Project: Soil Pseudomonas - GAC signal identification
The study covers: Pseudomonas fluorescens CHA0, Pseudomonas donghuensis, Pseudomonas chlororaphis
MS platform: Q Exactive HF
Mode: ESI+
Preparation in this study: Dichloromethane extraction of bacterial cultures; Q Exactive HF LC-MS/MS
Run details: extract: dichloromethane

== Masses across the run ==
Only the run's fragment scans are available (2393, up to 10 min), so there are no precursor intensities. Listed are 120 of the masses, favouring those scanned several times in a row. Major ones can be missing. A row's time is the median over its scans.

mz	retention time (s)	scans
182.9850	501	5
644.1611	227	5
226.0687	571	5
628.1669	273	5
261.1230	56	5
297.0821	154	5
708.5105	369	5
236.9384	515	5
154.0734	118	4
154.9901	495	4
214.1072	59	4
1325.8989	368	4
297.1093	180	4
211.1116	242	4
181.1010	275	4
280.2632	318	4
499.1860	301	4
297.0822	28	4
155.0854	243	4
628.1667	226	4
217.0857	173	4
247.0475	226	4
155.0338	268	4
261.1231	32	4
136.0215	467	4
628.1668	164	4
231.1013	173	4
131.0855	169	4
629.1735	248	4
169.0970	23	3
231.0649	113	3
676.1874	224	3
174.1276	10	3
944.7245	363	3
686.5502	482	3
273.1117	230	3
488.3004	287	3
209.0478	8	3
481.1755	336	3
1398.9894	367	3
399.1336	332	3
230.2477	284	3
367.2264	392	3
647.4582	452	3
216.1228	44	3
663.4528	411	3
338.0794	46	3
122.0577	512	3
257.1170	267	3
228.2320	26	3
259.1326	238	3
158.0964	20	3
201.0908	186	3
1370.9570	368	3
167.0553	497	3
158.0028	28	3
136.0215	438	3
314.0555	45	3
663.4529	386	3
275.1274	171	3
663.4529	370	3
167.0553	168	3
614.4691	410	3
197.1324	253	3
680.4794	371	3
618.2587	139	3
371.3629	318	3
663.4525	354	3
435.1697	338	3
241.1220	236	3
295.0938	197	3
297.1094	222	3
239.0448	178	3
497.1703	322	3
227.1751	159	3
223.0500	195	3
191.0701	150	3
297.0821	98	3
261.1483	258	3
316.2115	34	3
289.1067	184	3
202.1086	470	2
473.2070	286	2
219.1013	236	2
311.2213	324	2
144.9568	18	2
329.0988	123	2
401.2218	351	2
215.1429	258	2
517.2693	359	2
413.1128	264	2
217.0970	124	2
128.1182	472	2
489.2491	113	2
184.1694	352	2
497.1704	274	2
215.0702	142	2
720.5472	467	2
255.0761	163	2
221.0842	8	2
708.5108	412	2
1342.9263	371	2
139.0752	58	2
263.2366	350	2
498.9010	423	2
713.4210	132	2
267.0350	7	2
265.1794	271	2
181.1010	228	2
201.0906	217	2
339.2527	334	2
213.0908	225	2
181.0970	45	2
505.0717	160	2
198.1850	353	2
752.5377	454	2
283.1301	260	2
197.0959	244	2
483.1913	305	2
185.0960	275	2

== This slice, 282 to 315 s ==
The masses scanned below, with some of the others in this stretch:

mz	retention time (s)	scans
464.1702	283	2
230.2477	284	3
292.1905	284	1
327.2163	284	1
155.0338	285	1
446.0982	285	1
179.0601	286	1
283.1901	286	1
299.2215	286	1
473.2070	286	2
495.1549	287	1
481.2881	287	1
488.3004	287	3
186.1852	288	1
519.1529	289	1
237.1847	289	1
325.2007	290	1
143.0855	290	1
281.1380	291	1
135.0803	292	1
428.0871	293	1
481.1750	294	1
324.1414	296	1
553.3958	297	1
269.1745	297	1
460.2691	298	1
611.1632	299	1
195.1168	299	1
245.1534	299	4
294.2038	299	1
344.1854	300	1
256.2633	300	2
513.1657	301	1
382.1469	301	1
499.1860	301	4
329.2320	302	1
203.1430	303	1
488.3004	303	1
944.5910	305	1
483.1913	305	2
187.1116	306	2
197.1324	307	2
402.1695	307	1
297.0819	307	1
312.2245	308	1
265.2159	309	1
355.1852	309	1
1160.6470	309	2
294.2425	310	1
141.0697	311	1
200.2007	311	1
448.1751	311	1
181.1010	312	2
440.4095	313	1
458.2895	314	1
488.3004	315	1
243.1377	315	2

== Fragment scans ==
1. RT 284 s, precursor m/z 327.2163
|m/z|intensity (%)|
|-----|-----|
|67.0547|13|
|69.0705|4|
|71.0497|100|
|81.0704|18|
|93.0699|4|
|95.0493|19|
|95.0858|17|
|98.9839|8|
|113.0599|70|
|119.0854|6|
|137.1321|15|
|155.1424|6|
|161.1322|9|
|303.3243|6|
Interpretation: The ion is C18H31O5+.
Fragment ions:
m/z 67.0547 C5H7+
m/z 69.0705 C5H9+
m/z 71.0497 C4H7O+
m/z 81.0704 C6H9+
m/z 95.0493 C6H7O+
m/z 95.0858 C7H11+
m/z 113.0599 C6H9O2+
m/z 119.0854 C9H11+
m/z 137.1321 C10H17+ (loss of C8H14O5)
m/z 155.1424 C10H19O+ (loss of C8H12O4)
m/z 161.1322 C12H17+ (loss of C6H14O5)

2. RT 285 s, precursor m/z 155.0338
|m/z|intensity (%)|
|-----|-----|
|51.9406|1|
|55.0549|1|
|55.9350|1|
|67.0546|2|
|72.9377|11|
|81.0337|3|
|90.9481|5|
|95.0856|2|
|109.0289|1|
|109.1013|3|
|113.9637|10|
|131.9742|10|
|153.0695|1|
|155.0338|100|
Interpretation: Likely formula C7H6O4 ([M+H]+, ion C7H7O4+).

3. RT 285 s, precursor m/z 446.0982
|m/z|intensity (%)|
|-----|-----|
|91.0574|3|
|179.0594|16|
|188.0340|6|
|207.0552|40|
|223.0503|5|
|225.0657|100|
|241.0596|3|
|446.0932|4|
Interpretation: Formula: undetermined. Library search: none.

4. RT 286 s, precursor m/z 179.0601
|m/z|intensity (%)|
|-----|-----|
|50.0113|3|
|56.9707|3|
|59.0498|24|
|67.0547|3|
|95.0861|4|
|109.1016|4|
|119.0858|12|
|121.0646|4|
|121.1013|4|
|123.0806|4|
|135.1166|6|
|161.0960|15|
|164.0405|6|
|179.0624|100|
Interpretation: By mass alone: 67.0547 C5H7+. Formula: undetermined. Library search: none.

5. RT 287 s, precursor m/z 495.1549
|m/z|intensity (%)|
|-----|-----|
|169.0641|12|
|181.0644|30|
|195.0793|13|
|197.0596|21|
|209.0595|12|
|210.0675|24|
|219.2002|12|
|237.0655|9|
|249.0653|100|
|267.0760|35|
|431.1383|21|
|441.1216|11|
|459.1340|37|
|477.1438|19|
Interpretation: Likely formula C29H22N2O6 ([M+H]+, ion C29H23N2O6+).
Fragment ions:
m/z 169.0641 C12H9O+
m/z 181.0644 C13H9O+
m/z 197.0596 C13H9O2+
m/z 209.0595 C14H9O2+
m/z 210.0675 C14H10O2+•
m/z 237.0655 C14H9N2O2+
m/z 249.0653 C15H9N2O2+
m/z 267.0760 C15H11N2O3+
m/z 431.1383 C28H19N2O3+ (loss of CH2O2 + H2O)
m/z 441.1216 C26H19NO6+•
m/z 459.1340 C29H19N2O4+ (loss of 2 H2O)
m/z 477.1438 C29H21N2O5+ (loss of H2O)

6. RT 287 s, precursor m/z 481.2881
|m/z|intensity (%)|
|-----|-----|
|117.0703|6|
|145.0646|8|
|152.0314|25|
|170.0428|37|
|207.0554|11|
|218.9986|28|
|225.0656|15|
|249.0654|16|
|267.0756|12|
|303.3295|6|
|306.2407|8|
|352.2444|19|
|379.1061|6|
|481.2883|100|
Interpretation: By mass alone: 145.0646 C10H9O+, 117.0703 C9H9+. Formula: undetermined. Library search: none.

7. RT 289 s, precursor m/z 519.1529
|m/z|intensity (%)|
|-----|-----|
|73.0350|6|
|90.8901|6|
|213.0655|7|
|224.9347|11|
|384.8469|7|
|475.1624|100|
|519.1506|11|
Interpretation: Ion formula probably C29H24N2NaO6+. Another ion of the same compound would help confirm this.
Fragment ions:
m/z 213.0655 C12H9N2O2+
m/z 475.1624 C28H24N2NaO4+ (loss of CO2)
m/z 519.1506 C29H24N2NaO6+ (precursor)

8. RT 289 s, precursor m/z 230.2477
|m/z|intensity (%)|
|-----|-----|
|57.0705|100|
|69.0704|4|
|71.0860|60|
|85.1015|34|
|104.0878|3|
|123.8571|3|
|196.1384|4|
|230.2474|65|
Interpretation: The ion is C14H32NO+.
Fragment ions:
m/z 57.0705 C4H9+ (loss of C10H23NO)
m/z 69.0704 C5H9+
m/z 71.0860 C5H11+ (loss of C9H21NO)
m/z 85.1015 C6H13+ (loss of C8H19NO)
m/z 230.2474 C14H32NO+ (precursor)

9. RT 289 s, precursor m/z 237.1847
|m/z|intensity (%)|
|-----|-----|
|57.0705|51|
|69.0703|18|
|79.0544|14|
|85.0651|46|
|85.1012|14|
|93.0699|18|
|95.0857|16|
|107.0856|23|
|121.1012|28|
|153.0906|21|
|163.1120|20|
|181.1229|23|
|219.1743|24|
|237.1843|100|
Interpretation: The ion is C15H25O2+.
Fragment ions:
m/z 57.0705 C4H9+ (loss of C11H16O2)
m/z 69.0703 C5H9+ (loss of C10H16O2)
m/z 79.0544 C6H7+ (loss of C9H18O2)
m/z 85.0651 C5H9O+ (loss of C10H16O)
m/z 85.1012 C6H13+ (loss of C9H12O2)
m/z 93.0699 C7H9+ (loss of C8H16O2)
m/z 95.0857 C7H11+ (loss of C8H14O2)
m/z 107.0856 C8H11+ (loss of C7H14O2)
m/z 121.1012 C9H13+ (loss of C6H12O2)
m/z 153.0906 C9H13O2+ (loss of C6H12)
m/z 163.1120 C11H15O+ (loss of C4H10O)
m/z 181.1229 C11H17O2+ (loss of C4H8)
m/z 219.1743 C15H23O+ (loss of H2O)
m/z 237.1843 C15H25O2+ (precursor)

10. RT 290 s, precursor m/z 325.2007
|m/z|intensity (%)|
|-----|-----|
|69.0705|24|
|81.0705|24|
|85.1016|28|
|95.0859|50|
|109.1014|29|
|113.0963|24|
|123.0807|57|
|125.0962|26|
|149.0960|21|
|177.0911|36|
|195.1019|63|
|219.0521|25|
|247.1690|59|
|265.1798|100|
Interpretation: The ion is C18H29O5+.
Fragment ions:
m/z 69.0705 C5H9+
m/z 81.0705 C6H9+
m/z 85.1016 C6H13+
m/z 95.0859 C7H11+
m/z 109.1014 C8H13+
m/z 113.0963 C7H13O+
m/z 123.0807 C8H11O+
m/z 125.0962 C8H13O+
m/z 149.0960 C10H13O+ (loss of C8H16O4)
m/z 177.0911 C11H13O2+ (loss of C7H16O3)
m/z 195.1019 C11H15O3+ (loss of C7H14O2)
m/z 247.1690 C16H23O2+ (loss of C2H6O3)
m/z 265.1798 C16H25O3+ (loss of C2H4O2)

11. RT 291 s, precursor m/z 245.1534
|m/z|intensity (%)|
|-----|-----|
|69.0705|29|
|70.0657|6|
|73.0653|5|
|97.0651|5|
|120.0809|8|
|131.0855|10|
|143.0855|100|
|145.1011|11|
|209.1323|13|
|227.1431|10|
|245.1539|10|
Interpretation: The ion is C16H21O2+.
Fragment ions:
m/z 69.0705 C5H9+ (loss of C11H12O2)
m/z 73.0653 C4H9O+ (loss of C12H12O)
m/z 97.0651 C6H9O+ (loss of C10H12O)
m/z 131.0855 C10H11+ (loss of C6H10O2)
m/z 143.0855 C11H11+ (loss of C5H10O2)
m/z 145.1011 C11H13+ (loss of C5H8O2)
m/z 209.1323 C16H17+ (loss of 2 H2O)
m/z 227.1431 C16H19O+ (loss of H2O)
m/z 245.1539 C16H21O2+ (precursor)

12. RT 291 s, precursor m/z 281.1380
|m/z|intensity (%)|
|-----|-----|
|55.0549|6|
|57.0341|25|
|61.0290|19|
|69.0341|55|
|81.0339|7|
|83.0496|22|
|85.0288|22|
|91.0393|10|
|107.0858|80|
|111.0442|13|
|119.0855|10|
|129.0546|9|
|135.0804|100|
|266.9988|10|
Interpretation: The ion is C15H21O5+.
Fragment ions:
m/z 55.0549 C4H7+
m/z 57.0341 C3H5O+
m/z 61.0290 C2H5O2+
m/z 69.0341 C4H5O+
m/z 81.0339 C5H5O+
m/z 83.0496 C5H7O+ (loss of C10H14O4)
m/z 85.0288 C4H5O2+ (loss of C11H16O3)
m/z 91.0393 C3H7O3+ (loss of C12H14O2)
m/z 107.0858 C8H11+ (loss of C7H10O5)
m/z 111.0442 C6H7O2+ (loss of C9H14O3)
m/z 119.0855 C9H11+ (loss of C6H10O5)
m/z 129.0546 C6H9O3+ (loss of C9H12O2)
m/z 135.0804 C9H11O+ (loss of C6H10O4)
Structure candidates for C15H22O6 [M+H-H2O]+, most likely first:
Cc1ccc(C2OC(CO)C(O)C(C(O)CO)O2)cc1C 0.27
Cc1ccc(C2OCC(O)C(C(O)C(O)CO)O2)cc1C 0.09
Cc1ccc(C2OCC(O)C(C(O)C(O)CO)O2)c(C)c1 0.07
not listed 0.57

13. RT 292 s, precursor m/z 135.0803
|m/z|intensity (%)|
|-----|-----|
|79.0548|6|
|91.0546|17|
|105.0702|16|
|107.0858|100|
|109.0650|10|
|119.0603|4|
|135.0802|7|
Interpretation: The ion is C9H11O+. Class: Benzene and substituted derivatives.
Fragment ions:
m/z 79.0548 C6H7+ (loss of C3H4O)
m/z 91.0546 C7H7+ (loss of C2H4O)
m/z 105.0702 C8H9+ (loss of CH2O)
m/z 107.0858 C8H11+ (loss of CO)
m/z 109.0650 C7H9O+ (loss of C2H2)
m/z 135.0802 C9H11O+ (precursor)

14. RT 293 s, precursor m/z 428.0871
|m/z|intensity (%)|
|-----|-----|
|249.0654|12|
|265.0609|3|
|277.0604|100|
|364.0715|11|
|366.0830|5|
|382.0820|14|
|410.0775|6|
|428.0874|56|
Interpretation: Losses from the precursor: CH2O2 to 382.0820, CH2O2 + H2O to 364.0715. Formula: undetermined. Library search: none.

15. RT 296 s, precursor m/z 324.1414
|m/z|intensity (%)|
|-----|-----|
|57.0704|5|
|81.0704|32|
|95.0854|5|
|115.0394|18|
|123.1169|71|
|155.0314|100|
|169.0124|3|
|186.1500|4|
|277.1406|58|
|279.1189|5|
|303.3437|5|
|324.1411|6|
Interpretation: Likely formula C14H23NO6 ([M+Na]+, ion C14H23NNaO6+). Class: Fatty Acyls.
Fragment ions:
m/z 57.0704 C4H9+
m/z 81.0704 C6H9+
m/z 95.0854 C7H11+
m/z 115.0394 C5H7O3+
m/z 123.1169 C9H15+
m/z 155.0314 C5H8NaO4+ (loss of C9H15NO2)
m/z 186.1500 C10H20NO2+ (loss of C4H3NaO4)
m/z 324.1411 C14H23NNaO6+ (precursor)

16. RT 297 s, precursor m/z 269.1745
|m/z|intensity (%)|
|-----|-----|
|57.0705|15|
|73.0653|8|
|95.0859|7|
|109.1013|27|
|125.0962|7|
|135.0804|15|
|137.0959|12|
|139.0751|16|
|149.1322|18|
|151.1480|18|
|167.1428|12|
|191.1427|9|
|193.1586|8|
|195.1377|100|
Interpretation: Likely formula C15H24O4 ([M+H]+, ion C15H25O4+).
Fragment ions:
m/z 57.0705 C4H9+
m/z 73.0653 C4H9O+ (loss of C11H16O3)
m/z 95.0859 C7H11+ (loss of C8H14O4)
m/z 109.1013 C8H13+ (loss of C7H12O4)
m/z 125.0962 C8H13O+ (loss of C7H12O3)
m/z 135.0804 C9H11O+ (loss of C6H14O3)
m/z 137.0959 C9H13O+ (loss of C6H12O3)
m/z 139.0751 C8H11O2+ (loss of C7H14O2)
m/z 149.1322 C11H17+ (loss of C4H8O4)
m/z 151.1480 C11H19+ (loss of C4H6O4)
m/z 167.1428 C11H19O+ (loss of C4H6O3)
m/z 191.1427 C13H19O+ (loss of C2H6O3)
m/z 193.1586 C13H21O+ (loss of C2H4O3)
m/z 195.1377 C12H19O2+ (loss of C3H6O2)

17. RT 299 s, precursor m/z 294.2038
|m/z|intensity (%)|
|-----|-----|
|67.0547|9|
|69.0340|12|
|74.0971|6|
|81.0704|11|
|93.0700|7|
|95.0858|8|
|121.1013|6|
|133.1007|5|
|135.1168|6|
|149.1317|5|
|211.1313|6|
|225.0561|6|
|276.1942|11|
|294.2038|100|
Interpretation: The ion is C15H29NNaO3+. Another ion of the same compound would help confirm this.
Fragment ions:
m/z 67.0547 C5H7+
m/z 69.0340 C4H5O+
m/z 74.0971 C4H12N+
m/z 81.0704 C6H9+
m/z 93.0700 C7H9+
m/z 95.0858 C7H11+ (loss of C8H18NNaO3)
m/z 121.1013 C9H13+
m/z 133.1007 C10H13+
m/z 135.1168 C10H15+
m/z 211.1313 C10H20NaO3+ (loss of C5H9N)
m/z 276.1942 C15H27NNaO2+ (loss of H2O)
m/z 294.2038 C15H29NNaO3+ (precursor)

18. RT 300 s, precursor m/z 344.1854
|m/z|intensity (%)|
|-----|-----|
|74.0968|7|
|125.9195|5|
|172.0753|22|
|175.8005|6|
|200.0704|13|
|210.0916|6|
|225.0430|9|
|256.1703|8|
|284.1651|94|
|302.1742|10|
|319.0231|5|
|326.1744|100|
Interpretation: The ion is C20H26NO4+.
Fragment ions:
m/z 74.0968 C4H12N+
m/z 172.0753 C11H10NO+ (loss of C9H16O3)
m/z 200.0704 C12H10NO2+ (loss of C8H16O2)
m/z 210.0916 C14H12NO+ (loss of C6H14O3)
m/z 256.1703 C17H22NO+ (loss of C3H4O3)
m/z 284.1651 C18H22NO2+ (loss of C2H4O2)

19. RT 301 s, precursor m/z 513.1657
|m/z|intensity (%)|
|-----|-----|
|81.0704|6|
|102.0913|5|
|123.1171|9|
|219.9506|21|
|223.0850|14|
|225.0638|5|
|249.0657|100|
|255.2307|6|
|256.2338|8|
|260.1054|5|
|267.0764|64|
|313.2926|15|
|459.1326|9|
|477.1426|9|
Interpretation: By mass alone: 123.1171 C9H15+, 81.0704 C6H9+. Formula: undetermined. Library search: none.

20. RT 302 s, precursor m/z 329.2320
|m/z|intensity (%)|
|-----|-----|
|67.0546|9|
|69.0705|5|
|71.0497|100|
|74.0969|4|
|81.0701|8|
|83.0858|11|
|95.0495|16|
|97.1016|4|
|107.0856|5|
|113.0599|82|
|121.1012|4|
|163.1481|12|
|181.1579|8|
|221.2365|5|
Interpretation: The ion is C18H33O5+.
Fragment ions:
m/z 67.0546 C5H7+
m/z 69.0705 C5H9+
m/z 71.0497 C4H7O+
m/z 81.0701 C6H9+
m/z 83.0858 C6H11+
m/z 95.0495 C6H7O+
m/z 97.1016 C7H13+
m/z 107.0856 C8H11+
m/z 113.0599 C6H9O2+
m/z 121.1012 C9H13+
m/z 163.1481 C12H19+ (loss of C6H14O5)
m/z 181.1579 C12H21O+ (loss of C6H12O4)

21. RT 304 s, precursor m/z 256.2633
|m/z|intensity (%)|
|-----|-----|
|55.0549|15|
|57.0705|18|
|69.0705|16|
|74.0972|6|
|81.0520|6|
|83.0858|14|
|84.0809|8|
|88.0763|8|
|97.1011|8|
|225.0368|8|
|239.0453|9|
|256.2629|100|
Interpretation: Likely formula C16H33NO ([M+H]+, ion C16H34NO+).
Fragment ions:
m/z 55.0549 C4H7+
m/z 57.0705 C4H9+ (loss of C12H25NO)
m/z 69.0705 C5H9+ (loss of C11H25NO)
m/z 74.0972 C4H12N+ (loss of C12H22O)
m/z 83.0858 C6H11+ (loss of C10H23NO)
m/z 84.0809 C5H10N+ (loss of C11H24O)
m/z 88.0763 C4H10NO+ (loss of C12H24)
m/z 97.1011 C7H13+ (loss of C9H21NO)
m/z 256.2629 C16H34NO+ (precursor)

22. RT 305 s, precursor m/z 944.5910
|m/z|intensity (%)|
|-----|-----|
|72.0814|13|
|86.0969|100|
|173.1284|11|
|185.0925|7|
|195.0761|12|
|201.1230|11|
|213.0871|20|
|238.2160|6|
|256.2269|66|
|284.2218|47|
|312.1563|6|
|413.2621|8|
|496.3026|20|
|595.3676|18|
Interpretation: By mass alone: 173.1284 C8H17N2O2+, 86.0969 C5H12N+. Formula: undetermined. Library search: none.

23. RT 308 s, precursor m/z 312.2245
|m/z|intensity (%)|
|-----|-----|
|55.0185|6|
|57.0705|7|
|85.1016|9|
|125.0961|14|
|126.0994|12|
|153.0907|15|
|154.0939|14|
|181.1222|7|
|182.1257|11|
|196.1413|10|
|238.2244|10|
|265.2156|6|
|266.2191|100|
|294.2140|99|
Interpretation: Losses from the precursor: H2O to 294.2140, CH2O2 to 266.2191. By mass alone: 85.1016 C6H13+. Formula: undetermined. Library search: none.

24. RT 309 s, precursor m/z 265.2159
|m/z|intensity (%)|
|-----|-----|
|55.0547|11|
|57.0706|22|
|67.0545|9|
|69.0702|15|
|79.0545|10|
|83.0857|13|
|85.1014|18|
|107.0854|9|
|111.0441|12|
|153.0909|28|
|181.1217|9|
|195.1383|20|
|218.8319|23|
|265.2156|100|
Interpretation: The ion is C17H29O2+.
Fragment ions:
m/z 55.0547 C4H7+
m/z 57.0706 C4H9+
m/z 67.0545 C5H7+ (loss of C12H22O2)
m/z 69.0702 C5H9+ (loss of C12H20O2)
m/z 79.0545 C6H7+ (loss of C11H22O2)
m/z 83.0857 C6H11+ (loss of C11H18O2)
m/z 85.1014 C6H13+ (loss of C11H16O2)
m/z 107.0854 C8H11+ (loss of C9H18O2)
m/z 111.0441 C6H7O2+ (loss of C11H22)
m/z 153.0909 C9H13O2+ (loss of C8H16)
m/z 181.1217 C11H17O2+ (loss of C6H12)
m/z 195.1383 C12H19O2+ (loss of C5H10)
m/z 265.2156 C17H29O2+ (precursor)

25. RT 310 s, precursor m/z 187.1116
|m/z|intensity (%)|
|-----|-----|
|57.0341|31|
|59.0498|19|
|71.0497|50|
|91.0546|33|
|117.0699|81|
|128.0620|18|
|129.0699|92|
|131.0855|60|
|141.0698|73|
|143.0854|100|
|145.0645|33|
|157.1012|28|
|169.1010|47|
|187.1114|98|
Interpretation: The ion is C13H15O+.
Fragment ions:
m/z 57.0341 C3H5O+ (loss of C10H10)
m/z 59.0498 C3H7O+ (loss of C10H8)
m/z 71.0497 C4H7O+ (loss of C9H8)
m/z 91.0546 C7H7+ (loss of C6H8O)
m/z 117.0699 C9H9+ (loss of C4H6O)
m/z 128.0620 C10H8+•
m/z 129.0699 C10H9+ (loss of C3H6O)
m/z 131.0855 C10H11+ (loss of C3H4O)
m/z 141.0698 C11H9+ (loss of C2H6O)
m/z 143.0854 C11H11+ (loss of C2H4O)
m/z 145.0645 C10H9O+ (loss of C3H6)
m/z 157.1012 C12H13+ (loss of CH2O)
m/z 169.1010 C13H13+ (loss of H2O)
m/z 187.1114 C13H15O+ (precursor)

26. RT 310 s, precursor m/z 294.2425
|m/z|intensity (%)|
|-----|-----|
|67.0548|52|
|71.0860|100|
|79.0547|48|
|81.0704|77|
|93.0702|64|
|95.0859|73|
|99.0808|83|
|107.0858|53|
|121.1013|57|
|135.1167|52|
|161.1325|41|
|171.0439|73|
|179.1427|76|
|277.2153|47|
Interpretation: The ion is C18H32NO2+.
Fragment ions:
m/z 67.0548 C5H7+
m/z 71.0860 C5H11+
m/z 79.0547 C6H7+
m/z 81.0704 C6H9+
m/z 93.0702 C7H9+
m/z 95.0859 C7H11+ (loss of C11H21NO2)
m/z 99.0808 C6H11O+ (loss of C12H21NO)
m/z 107.0858 C8H11+ (loss of C10H21NO2)
m/z 121.1013 C9H13+ (loss of C9H19NO2)
m/z 135.1167 C10H15+ (loss of C8H17NO2)
m/z 161.1325 C12H17+ (loss of C6H15NO2)
m/z 179.1427 C12H19O+ (loss of C6H13NO)

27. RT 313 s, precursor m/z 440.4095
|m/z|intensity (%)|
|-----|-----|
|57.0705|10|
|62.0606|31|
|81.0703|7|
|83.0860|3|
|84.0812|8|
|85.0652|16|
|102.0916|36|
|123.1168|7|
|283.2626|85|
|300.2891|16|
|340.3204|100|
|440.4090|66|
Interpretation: Likely formula C27H53NO3 ([M+H]+, ion C27H54NO3+). Class: Fatty Acyls.
Fragment ions:
m/z 57.0705 C4H9+
m/z 62.0606 C2H8NO+
m/z 81.0703 C6H9+
m/z 84.0812 C5H10N+
m/z 85.0652 C5H9O+
m/z 102.0916 C5H12NO+
m/z 123.1168 C9H15+
m/z 283.2626 C18H35O2+ (loss of C9H19NO)
m/z 300.2891 C18H38NO2+ (loss of C9H16O)
m/z 340.3204 C21H42NO2+ (loss of C6H12O)
m/z 440.4090 C27H54NO3+ (precursor)
Structure candidates for C27H53NO3 [M+H]+, most likely first:
CCCCCCCCCCCCCCCC(=O)OCCN1C(C)(C)CC(O)CC1(C)C (in silico) 0.20
not listed 0.80

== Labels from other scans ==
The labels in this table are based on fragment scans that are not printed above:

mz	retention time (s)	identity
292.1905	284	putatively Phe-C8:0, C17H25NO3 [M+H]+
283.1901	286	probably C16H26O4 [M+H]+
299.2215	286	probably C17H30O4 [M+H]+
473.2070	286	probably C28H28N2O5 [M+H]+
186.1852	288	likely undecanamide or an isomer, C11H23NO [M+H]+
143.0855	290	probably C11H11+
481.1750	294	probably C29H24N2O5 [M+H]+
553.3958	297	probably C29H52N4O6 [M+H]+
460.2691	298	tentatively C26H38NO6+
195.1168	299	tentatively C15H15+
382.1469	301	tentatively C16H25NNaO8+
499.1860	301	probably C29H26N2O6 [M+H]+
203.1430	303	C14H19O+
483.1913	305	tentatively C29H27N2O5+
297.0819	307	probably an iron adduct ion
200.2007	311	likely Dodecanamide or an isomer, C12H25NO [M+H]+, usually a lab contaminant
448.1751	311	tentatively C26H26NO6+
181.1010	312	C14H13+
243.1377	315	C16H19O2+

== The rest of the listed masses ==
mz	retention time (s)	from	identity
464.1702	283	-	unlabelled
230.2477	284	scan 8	C14H32NO+
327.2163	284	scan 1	C18H31O5+
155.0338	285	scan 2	probably C7H6O4 [M+H]+
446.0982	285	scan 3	unlabelled
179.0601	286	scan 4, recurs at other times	unlabelled (perhaps background, or a peak's tail)
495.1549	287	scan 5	probably C29H22N2O6 [M+H]+
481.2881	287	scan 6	unlabelled
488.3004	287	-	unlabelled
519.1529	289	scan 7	tentatively C29H24N2NaO6+
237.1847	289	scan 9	C15H25O2+
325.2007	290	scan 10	C18H29O5+
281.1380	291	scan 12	C15H21O5+
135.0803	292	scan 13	C9H11O+
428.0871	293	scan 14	unlabelled
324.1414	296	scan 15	probably C14H23NO6 [M+Na]+
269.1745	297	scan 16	probably C15H24O4 [M+H]+
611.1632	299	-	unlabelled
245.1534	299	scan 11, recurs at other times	C16H21O2+ (perhaps background, or a peak's tail)
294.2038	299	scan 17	probably C15H29NNaO3+
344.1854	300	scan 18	C20H26NO4+
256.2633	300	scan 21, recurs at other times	probably C16H33NO [M+H]+ (perhaps background, or a peak's tail)
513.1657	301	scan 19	unlabelled
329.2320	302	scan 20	C18H33O5+
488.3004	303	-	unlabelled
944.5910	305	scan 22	unlabelled
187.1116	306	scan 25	C13H15O+
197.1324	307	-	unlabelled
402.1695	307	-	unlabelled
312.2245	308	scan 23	unlabelled
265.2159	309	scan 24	C17H29O2+
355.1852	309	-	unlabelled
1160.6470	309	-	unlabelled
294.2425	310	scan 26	C18H32NO2+
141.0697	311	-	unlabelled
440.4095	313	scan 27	probably C27H53NO3 [M+H]+
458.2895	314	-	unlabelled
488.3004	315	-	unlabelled